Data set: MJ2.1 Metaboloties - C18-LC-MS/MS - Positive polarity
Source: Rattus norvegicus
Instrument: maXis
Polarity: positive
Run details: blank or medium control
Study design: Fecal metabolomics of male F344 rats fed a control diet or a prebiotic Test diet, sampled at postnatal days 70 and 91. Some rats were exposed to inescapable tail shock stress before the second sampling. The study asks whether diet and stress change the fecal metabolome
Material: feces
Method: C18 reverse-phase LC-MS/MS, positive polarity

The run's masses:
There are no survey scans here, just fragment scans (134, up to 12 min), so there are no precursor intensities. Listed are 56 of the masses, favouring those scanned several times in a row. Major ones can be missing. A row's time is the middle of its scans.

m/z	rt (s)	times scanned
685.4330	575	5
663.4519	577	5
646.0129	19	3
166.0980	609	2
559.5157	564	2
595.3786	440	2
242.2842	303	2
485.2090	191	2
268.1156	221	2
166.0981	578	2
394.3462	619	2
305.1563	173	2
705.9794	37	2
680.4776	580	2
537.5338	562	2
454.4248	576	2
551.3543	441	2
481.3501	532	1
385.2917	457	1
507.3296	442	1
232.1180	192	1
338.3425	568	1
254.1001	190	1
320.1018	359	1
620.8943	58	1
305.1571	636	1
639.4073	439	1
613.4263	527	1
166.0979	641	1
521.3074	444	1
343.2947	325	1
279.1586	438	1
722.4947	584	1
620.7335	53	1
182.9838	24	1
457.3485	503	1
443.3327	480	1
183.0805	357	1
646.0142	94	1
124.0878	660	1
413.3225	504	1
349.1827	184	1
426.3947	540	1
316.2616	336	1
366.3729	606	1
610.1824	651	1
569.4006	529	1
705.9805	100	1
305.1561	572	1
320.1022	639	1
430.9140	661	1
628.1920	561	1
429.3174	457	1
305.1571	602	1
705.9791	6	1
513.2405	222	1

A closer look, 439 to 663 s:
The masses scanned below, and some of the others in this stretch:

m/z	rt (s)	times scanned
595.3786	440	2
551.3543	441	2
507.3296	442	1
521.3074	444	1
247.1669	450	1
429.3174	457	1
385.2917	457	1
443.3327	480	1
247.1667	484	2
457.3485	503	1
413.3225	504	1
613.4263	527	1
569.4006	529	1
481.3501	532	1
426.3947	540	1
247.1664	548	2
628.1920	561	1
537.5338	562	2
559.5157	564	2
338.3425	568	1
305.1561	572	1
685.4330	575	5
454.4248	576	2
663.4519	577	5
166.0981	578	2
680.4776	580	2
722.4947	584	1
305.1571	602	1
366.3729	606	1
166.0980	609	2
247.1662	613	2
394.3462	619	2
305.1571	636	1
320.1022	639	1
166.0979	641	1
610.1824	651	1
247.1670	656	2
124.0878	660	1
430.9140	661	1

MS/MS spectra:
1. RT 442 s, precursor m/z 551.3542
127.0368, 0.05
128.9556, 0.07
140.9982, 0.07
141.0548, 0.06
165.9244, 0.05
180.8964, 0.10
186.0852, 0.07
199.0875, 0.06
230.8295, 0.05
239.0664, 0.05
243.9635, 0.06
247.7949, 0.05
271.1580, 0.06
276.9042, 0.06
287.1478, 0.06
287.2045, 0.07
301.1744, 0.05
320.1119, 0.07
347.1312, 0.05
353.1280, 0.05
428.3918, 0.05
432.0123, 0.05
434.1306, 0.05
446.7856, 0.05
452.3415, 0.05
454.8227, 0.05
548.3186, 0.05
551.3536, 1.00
Tentative composition C29H52NaO8+. This ion alone may not settle the call.

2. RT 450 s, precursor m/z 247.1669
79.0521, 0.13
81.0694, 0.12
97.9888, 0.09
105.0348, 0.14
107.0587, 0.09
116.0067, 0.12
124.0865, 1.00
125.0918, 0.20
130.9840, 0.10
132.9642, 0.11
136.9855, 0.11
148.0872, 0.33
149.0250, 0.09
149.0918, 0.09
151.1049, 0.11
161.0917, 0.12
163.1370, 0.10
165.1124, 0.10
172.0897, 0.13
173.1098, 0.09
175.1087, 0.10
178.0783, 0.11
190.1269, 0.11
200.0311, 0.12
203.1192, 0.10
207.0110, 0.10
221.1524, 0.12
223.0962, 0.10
Tentative composition C12H19N6+. A better scan would help confirm this. Much of the strong signal is not assigned to this ion.

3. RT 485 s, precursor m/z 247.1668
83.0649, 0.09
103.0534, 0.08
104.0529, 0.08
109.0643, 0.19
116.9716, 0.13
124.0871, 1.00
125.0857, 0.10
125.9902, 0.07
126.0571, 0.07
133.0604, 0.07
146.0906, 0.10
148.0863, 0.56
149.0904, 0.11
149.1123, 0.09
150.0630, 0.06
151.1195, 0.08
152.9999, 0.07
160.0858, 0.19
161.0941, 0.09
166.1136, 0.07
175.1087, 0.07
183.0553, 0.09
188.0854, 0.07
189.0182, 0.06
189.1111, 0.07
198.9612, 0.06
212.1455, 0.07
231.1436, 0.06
Tentative composition C12H19N6+. A better scan would help confirm this. Estimated probability 0.83.
Fragment ions: m/z 148.0863 C8H10N3+; m/z 124.0871 C6H10N3+; m/z 109.0643 C5H7N3+•; m/z 103.0534 C8H7+

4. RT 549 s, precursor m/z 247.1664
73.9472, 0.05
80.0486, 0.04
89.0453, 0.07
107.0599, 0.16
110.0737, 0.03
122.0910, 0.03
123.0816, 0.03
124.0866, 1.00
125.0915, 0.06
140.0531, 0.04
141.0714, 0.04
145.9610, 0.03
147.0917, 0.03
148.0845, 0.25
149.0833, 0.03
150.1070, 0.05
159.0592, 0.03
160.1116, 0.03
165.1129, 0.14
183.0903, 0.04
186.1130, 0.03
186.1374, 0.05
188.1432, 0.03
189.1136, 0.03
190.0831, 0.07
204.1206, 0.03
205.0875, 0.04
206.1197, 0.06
Composition C12H19N6+; not identified further. A better scan would help confirm this. Estimated probability 0.92.
Fragment ions: m/z 165.1129 C8H13N4+; m/z 124.0866 C6H10N3+; m/z 107.0599 C6H7N2+

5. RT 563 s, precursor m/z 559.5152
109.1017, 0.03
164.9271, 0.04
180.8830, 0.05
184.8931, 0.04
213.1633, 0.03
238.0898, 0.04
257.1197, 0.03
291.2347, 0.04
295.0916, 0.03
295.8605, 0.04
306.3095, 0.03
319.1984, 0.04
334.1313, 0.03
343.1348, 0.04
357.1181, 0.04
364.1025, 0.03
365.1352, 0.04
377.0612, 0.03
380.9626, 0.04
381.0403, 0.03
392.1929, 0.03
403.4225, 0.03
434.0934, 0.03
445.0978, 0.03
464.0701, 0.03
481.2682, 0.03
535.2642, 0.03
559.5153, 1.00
Tentative composition C34H68N2NaO2+. This ion alone may not settle the call.

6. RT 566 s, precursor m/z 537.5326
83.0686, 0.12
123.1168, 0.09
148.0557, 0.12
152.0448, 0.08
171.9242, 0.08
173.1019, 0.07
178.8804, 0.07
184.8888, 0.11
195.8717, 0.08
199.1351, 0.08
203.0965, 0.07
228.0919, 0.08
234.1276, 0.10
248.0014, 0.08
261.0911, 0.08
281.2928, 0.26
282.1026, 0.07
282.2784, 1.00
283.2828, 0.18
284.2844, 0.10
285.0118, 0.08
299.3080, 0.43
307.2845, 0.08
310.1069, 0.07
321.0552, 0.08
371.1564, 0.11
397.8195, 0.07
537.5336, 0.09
Tentative composition C34H69N2O2+. A better scan would help confirm this.

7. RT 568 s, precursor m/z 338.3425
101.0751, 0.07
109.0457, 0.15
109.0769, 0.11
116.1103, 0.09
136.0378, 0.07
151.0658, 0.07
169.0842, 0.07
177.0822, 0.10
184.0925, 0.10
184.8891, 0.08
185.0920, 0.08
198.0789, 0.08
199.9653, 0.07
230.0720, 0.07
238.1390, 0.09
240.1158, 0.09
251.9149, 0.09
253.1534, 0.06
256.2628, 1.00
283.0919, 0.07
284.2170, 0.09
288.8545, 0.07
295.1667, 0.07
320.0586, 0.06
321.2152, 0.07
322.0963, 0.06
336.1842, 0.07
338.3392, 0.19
Composition C22H44NO+; not identified further. A better scan would help confirm this. Estimated probability 0.92.
Fragment ions: m/z 338.3392 C22H44NO+ (precursor); m/z 256.2628 C16H34NO+

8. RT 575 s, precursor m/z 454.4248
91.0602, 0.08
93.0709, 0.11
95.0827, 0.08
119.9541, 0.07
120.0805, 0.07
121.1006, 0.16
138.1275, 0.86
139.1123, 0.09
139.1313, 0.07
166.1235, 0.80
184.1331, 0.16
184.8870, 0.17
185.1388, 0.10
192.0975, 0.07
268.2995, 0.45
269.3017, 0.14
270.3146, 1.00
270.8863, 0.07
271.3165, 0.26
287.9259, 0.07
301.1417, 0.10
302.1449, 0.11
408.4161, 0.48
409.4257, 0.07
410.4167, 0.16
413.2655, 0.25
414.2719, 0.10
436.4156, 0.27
[M+H]+ of C28H55NO3; a weak lead is 10-(octadecylamino)-10-oxodecanoic acid, CCCCCCCCCCCCCCCCCCNC(=O)CCCCCCCCC(=O)O or something close to it. Estimated probability 0.65. Likely class: Fatty Acyls.
Fragment ions: m/z 436.4156 C28H54NO2+; m/z 270.3146 C18H40N+; m/z 268.2995 C18H38N+; m/z 184.1331 C10H18NO2+; m/z 166.1235 C10H16NO+; m/z 139.1123 C9H15O+; m/z 138.1275 C9H16N+; m/z 121.1006 C9H13+; m/z 120.0805 C8H10N+

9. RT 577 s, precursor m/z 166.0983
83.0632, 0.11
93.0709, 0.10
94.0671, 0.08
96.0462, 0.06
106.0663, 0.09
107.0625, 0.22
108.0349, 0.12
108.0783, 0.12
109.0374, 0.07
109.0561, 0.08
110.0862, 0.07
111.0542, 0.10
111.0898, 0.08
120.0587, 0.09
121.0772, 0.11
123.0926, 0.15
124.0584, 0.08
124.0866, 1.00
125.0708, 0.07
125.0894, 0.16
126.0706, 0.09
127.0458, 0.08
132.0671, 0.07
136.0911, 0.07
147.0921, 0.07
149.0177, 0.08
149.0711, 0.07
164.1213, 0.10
C8H12N3O+; most likely C8H11N3O as [M+H]+. No structure assigned. A better scan would help confirm this. Estimated probability 0.81.
Fragment ions: m/z 149.0711 C8H9N2O+; m/z 125.0708 C6H9N2O+; m/z 124.0866 C6H10N3+; m/z 123.0926 C7H11N2+

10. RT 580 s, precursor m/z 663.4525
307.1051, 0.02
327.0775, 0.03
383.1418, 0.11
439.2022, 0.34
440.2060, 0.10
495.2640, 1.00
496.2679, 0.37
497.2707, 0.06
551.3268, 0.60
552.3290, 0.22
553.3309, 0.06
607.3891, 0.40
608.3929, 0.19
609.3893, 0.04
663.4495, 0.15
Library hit: Tris(2,4-di-tert-butylphenyl)phosphate; C42H63O4P; [M+H]+; CC(C)(C)c1ccc(OP(=O)(Oc2ccc(C(C)(C)C)cc2C(C)(C)C)Oc2ccc(C(C)(C)C)cc2C(C)(C)C)c(C(C)(C)C)c1. Class: Organic phosphoric acids and derivatives.
Fragment ions: m/z 663.4495 C42H64O4P+ (precursor); m/z 607.3891 C38H56O4P+; m/z 551.3268 C34H48O4P+; m/z 495.2640 C30H40O4P+; m/z 439.2022 C26H32O4P+; m/z 383.1418 C22H24O4P+; m/z 327.0775 C18H16O4P+

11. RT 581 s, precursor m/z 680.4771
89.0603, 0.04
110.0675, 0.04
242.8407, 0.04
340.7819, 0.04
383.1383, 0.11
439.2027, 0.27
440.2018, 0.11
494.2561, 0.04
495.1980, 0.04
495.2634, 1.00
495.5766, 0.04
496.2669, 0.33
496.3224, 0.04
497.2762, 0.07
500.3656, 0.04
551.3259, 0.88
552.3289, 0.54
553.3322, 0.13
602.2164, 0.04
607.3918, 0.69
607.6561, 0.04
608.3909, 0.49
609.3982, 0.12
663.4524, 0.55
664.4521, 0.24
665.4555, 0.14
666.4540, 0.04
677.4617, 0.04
Comes out with scan 10, and the two masses fit one molecule, C42H63O4P, as [M+H]+ there and [M+NH4]+ here. That would make the ion C42H67NO4P+.
Fragment ions: m/z 664.4521 C41H63NO4P+; m/z 663.4524 C42H64O4P+; m/z 607.3918 C38H56O4P+; m/z 551.3259 C34H48O4P+; m/z 495.2634 C30H40O4P+; m/z 439.2027 C26H32O4P+

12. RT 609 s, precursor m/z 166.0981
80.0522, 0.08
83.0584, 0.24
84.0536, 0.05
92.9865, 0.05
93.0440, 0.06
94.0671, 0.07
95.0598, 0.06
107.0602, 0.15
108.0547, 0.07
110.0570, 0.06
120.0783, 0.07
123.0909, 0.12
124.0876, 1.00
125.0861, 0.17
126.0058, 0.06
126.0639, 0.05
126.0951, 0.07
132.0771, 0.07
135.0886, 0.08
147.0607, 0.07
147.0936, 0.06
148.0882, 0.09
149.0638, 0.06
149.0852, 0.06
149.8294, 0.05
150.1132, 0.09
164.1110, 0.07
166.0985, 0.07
Tentative composition C8H12N3O+. A better scan would help confirm this. Estimated probability 0.74.
Fragment ions: m/z 166.0985 C8H12N3O+ (precursor); m/z 124.0876 C6H10N3+; m/z 123.0909 C7H11N2+; m/z 108.0547 C5H6N3+; m/z 107.0602 C6H7N2+; m/z 95.0598 C5H7N2+; m/z 93.0440 C5H5N2+

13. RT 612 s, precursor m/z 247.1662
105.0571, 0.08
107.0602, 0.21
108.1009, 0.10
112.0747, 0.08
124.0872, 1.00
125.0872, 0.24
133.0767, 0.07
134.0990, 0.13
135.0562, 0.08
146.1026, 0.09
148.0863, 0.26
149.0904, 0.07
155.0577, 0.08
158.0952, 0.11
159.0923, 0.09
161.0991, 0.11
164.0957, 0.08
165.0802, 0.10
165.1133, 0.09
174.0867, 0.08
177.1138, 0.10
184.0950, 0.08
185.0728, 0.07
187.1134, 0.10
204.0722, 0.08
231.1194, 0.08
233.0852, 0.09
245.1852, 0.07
Tentative composition C12H19N6+. Estimated probability 0.76.
Fragment ions: m/z 165.1133 C8H13N4+; m/z 159.0923 C10H11N2+; m/z 148.0863 C8H10N3+; m/z 133.0767 C8H9N2+; m/z 124.0872 C6H10N3+; m/z 107.0602 C6H7N2+

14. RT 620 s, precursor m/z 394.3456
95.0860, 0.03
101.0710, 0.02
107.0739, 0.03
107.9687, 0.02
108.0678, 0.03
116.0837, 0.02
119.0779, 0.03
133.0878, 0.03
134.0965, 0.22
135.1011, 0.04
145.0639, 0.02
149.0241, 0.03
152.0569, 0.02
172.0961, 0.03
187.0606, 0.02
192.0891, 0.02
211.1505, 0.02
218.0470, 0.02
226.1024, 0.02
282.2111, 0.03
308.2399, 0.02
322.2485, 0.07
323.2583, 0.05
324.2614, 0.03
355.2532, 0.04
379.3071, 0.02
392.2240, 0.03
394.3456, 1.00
[M+H]+ of C28H43N; a weak lead is DODPA, CC(C)(C)CC(C)(C)c1ccc(Nc2ccc(C(C)(C)CC(C)(C)C)cc2)cc1 or something close to it.

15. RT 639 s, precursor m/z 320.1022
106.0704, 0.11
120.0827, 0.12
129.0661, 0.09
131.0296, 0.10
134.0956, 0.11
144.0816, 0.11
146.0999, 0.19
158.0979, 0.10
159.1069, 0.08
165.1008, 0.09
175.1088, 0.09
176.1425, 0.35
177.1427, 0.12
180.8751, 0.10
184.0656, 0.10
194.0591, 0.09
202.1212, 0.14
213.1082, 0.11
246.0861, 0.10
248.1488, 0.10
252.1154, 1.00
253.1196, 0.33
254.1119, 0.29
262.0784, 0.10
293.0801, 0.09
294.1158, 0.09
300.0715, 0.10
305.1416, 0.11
Tentative composition C15H20ClNNaO3+.

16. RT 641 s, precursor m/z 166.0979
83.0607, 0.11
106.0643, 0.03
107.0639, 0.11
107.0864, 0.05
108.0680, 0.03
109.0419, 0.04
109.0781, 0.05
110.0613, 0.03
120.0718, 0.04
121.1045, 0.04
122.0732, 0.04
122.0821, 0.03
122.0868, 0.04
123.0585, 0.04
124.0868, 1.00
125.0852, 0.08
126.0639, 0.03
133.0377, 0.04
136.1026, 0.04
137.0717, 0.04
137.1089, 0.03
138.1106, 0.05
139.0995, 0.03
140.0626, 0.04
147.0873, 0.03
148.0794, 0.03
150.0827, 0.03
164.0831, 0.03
C8H12N3O+; most likely C8H11N3O as [M+H]+. No structure assigned. A better scan would help confirm this. Estimated probability 0.85.
Fragment ions: m/z 137.0717 C7H9N2O+; m/z 124.0868 C6H10N3+; m/z 83.0607 C4H7N2+
Possible structures for C8H11N3O [M+H]+ (probability): N-(4,6-dimethylpyrimidin-2-yl)acetamide, CC(=O)Nc1nc(C)cc(C)n1 0.15; something else 0.85

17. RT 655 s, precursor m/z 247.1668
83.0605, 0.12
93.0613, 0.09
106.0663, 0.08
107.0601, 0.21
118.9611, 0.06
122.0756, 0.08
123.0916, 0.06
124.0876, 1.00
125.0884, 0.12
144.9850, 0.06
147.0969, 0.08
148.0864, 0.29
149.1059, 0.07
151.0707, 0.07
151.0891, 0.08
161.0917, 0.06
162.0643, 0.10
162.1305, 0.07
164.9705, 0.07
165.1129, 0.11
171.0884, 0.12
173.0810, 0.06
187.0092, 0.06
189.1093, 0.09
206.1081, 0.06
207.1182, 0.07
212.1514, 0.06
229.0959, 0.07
Composition C12H19N6+; not identified further. A better scan would help confirm this. Estimated probability 0.93.
Fragment ions: m/z 165.1129 C8H13N4+; m/z 162.0643 C6H6N6+•; m/z 148.0864 C8H10N3+; m/z 124.0876 C6H10N3+; m/z 123.0916 C7H11N2+; m/z 107.0601 C6H7N2+; m/z 83.0605 C4H7N2+

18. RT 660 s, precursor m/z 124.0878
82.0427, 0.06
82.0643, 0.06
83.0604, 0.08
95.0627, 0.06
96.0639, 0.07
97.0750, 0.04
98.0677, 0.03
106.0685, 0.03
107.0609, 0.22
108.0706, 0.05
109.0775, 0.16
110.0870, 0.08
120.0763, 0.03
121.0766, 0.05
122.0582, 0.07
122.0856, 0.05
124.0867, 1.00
Losses from the precursor: NH3 to 107.0609. Fragments with one fitting formula: 107.0609 C6H7N2+, 83.0604 C4H7N2+. No confident formula. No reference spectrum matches.

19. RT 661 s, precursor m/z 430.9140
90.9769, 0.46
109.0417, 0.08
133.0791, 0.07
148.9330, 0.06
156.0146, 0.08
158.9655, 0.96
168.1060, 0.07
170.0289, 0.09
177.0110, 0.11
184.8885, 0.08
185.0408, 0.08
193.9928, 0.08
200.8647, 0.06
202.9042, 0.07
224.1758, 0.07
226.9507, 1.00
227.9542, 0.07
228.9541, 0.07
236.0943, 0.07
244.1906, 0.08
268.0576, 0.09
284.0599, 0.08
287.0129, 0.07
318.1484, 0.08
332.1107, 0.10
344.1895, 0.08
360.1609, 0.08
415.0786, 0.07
Reads as salt cluster ion. A better scan would help confirm this. Estimated probability 0.78.

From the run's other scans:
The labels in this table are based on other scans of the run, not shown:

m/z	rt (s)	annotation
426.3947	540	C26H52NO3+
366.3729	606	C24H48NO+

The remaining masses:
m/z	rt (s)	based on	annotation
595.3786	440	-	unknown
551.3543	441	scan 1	tentatively C29H52NaO8+
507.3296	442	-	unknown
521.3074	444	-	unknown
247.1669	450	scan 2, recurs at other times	tentatively C12H19N6+ (the spectrum may be mixed) (perhaps background, or a peak's tail)
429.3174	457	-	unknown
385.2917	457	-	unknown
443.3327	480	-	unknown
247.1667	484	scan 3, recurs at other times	tentatively C12H19N6+ (perhaps background, or a peak's tail)
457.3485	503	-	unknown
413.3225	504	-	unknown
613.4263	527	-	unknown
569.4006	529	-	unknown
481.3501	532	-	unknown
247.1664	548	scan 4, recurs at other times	probably C12H19N6+ (perhaps background, or a peak's tail)
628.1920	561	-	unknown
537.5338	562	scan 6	tentatively C34H69N2O2+
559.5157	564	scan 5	tentatively C34H68N2NaO2+
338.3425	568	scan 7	probably C22H44NO+
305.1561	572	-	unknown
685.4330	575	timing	probably [M+Na]+ of the molecule that gives 663.4519 (putatively Tris(2,4-di-tert-butylphenyl)phosphate), usually a lab contaminant
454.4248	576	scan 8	tentatively 10-(octadecylamino)-10-oxodecanoic acid or an isomer, C28H55NO3 [M+H]+, usually a lab contaminant
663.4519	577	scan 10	putatively Tris(2,4-di-tert-butylphenyl)phosphate, C42H63O4P [M+H]+, usually a lab contaminant
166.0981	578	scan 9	probably C8H11N3O [M+H]+
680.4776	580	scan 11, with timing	probably [M+NH4]+ of the molecule that gives 663.4519 (putatively Tris(2,4-di-tert-butylphenyl)phosphate), usually a lab contaminant
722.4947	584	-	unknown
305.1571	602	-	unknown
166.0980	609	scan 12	tentatively C8H12N3O+
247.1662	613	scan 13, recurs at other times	tentatively C12H19N6+ (perhaps background, or a peak's tail)
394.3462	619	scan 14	tentatively DODPA or an isomer, C28H43N [M+H]+, usually a lab contaminant
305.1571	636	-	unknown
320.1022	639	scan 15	tentatively C15H20ClNNaO3+
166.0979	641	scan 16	probably C8H11N3O [M+H]+
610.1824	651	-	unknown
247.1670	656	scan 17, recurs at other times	probably C12H19N6+ (perhaps background, or a peak's tail)
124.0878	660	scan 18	unknown
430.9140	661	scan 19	probably a salt cluster ion

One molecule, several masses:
- At 577 s, 3 masses probably come from one molecule, putatively Tris(2,4-di-tert-butylphenyl)phosphate (C42H63O4P), usually a lab contaminant: 663.4519 [M+H]+, 685.4330 [M+Na]+ and 680.4776 [M+NH4]+.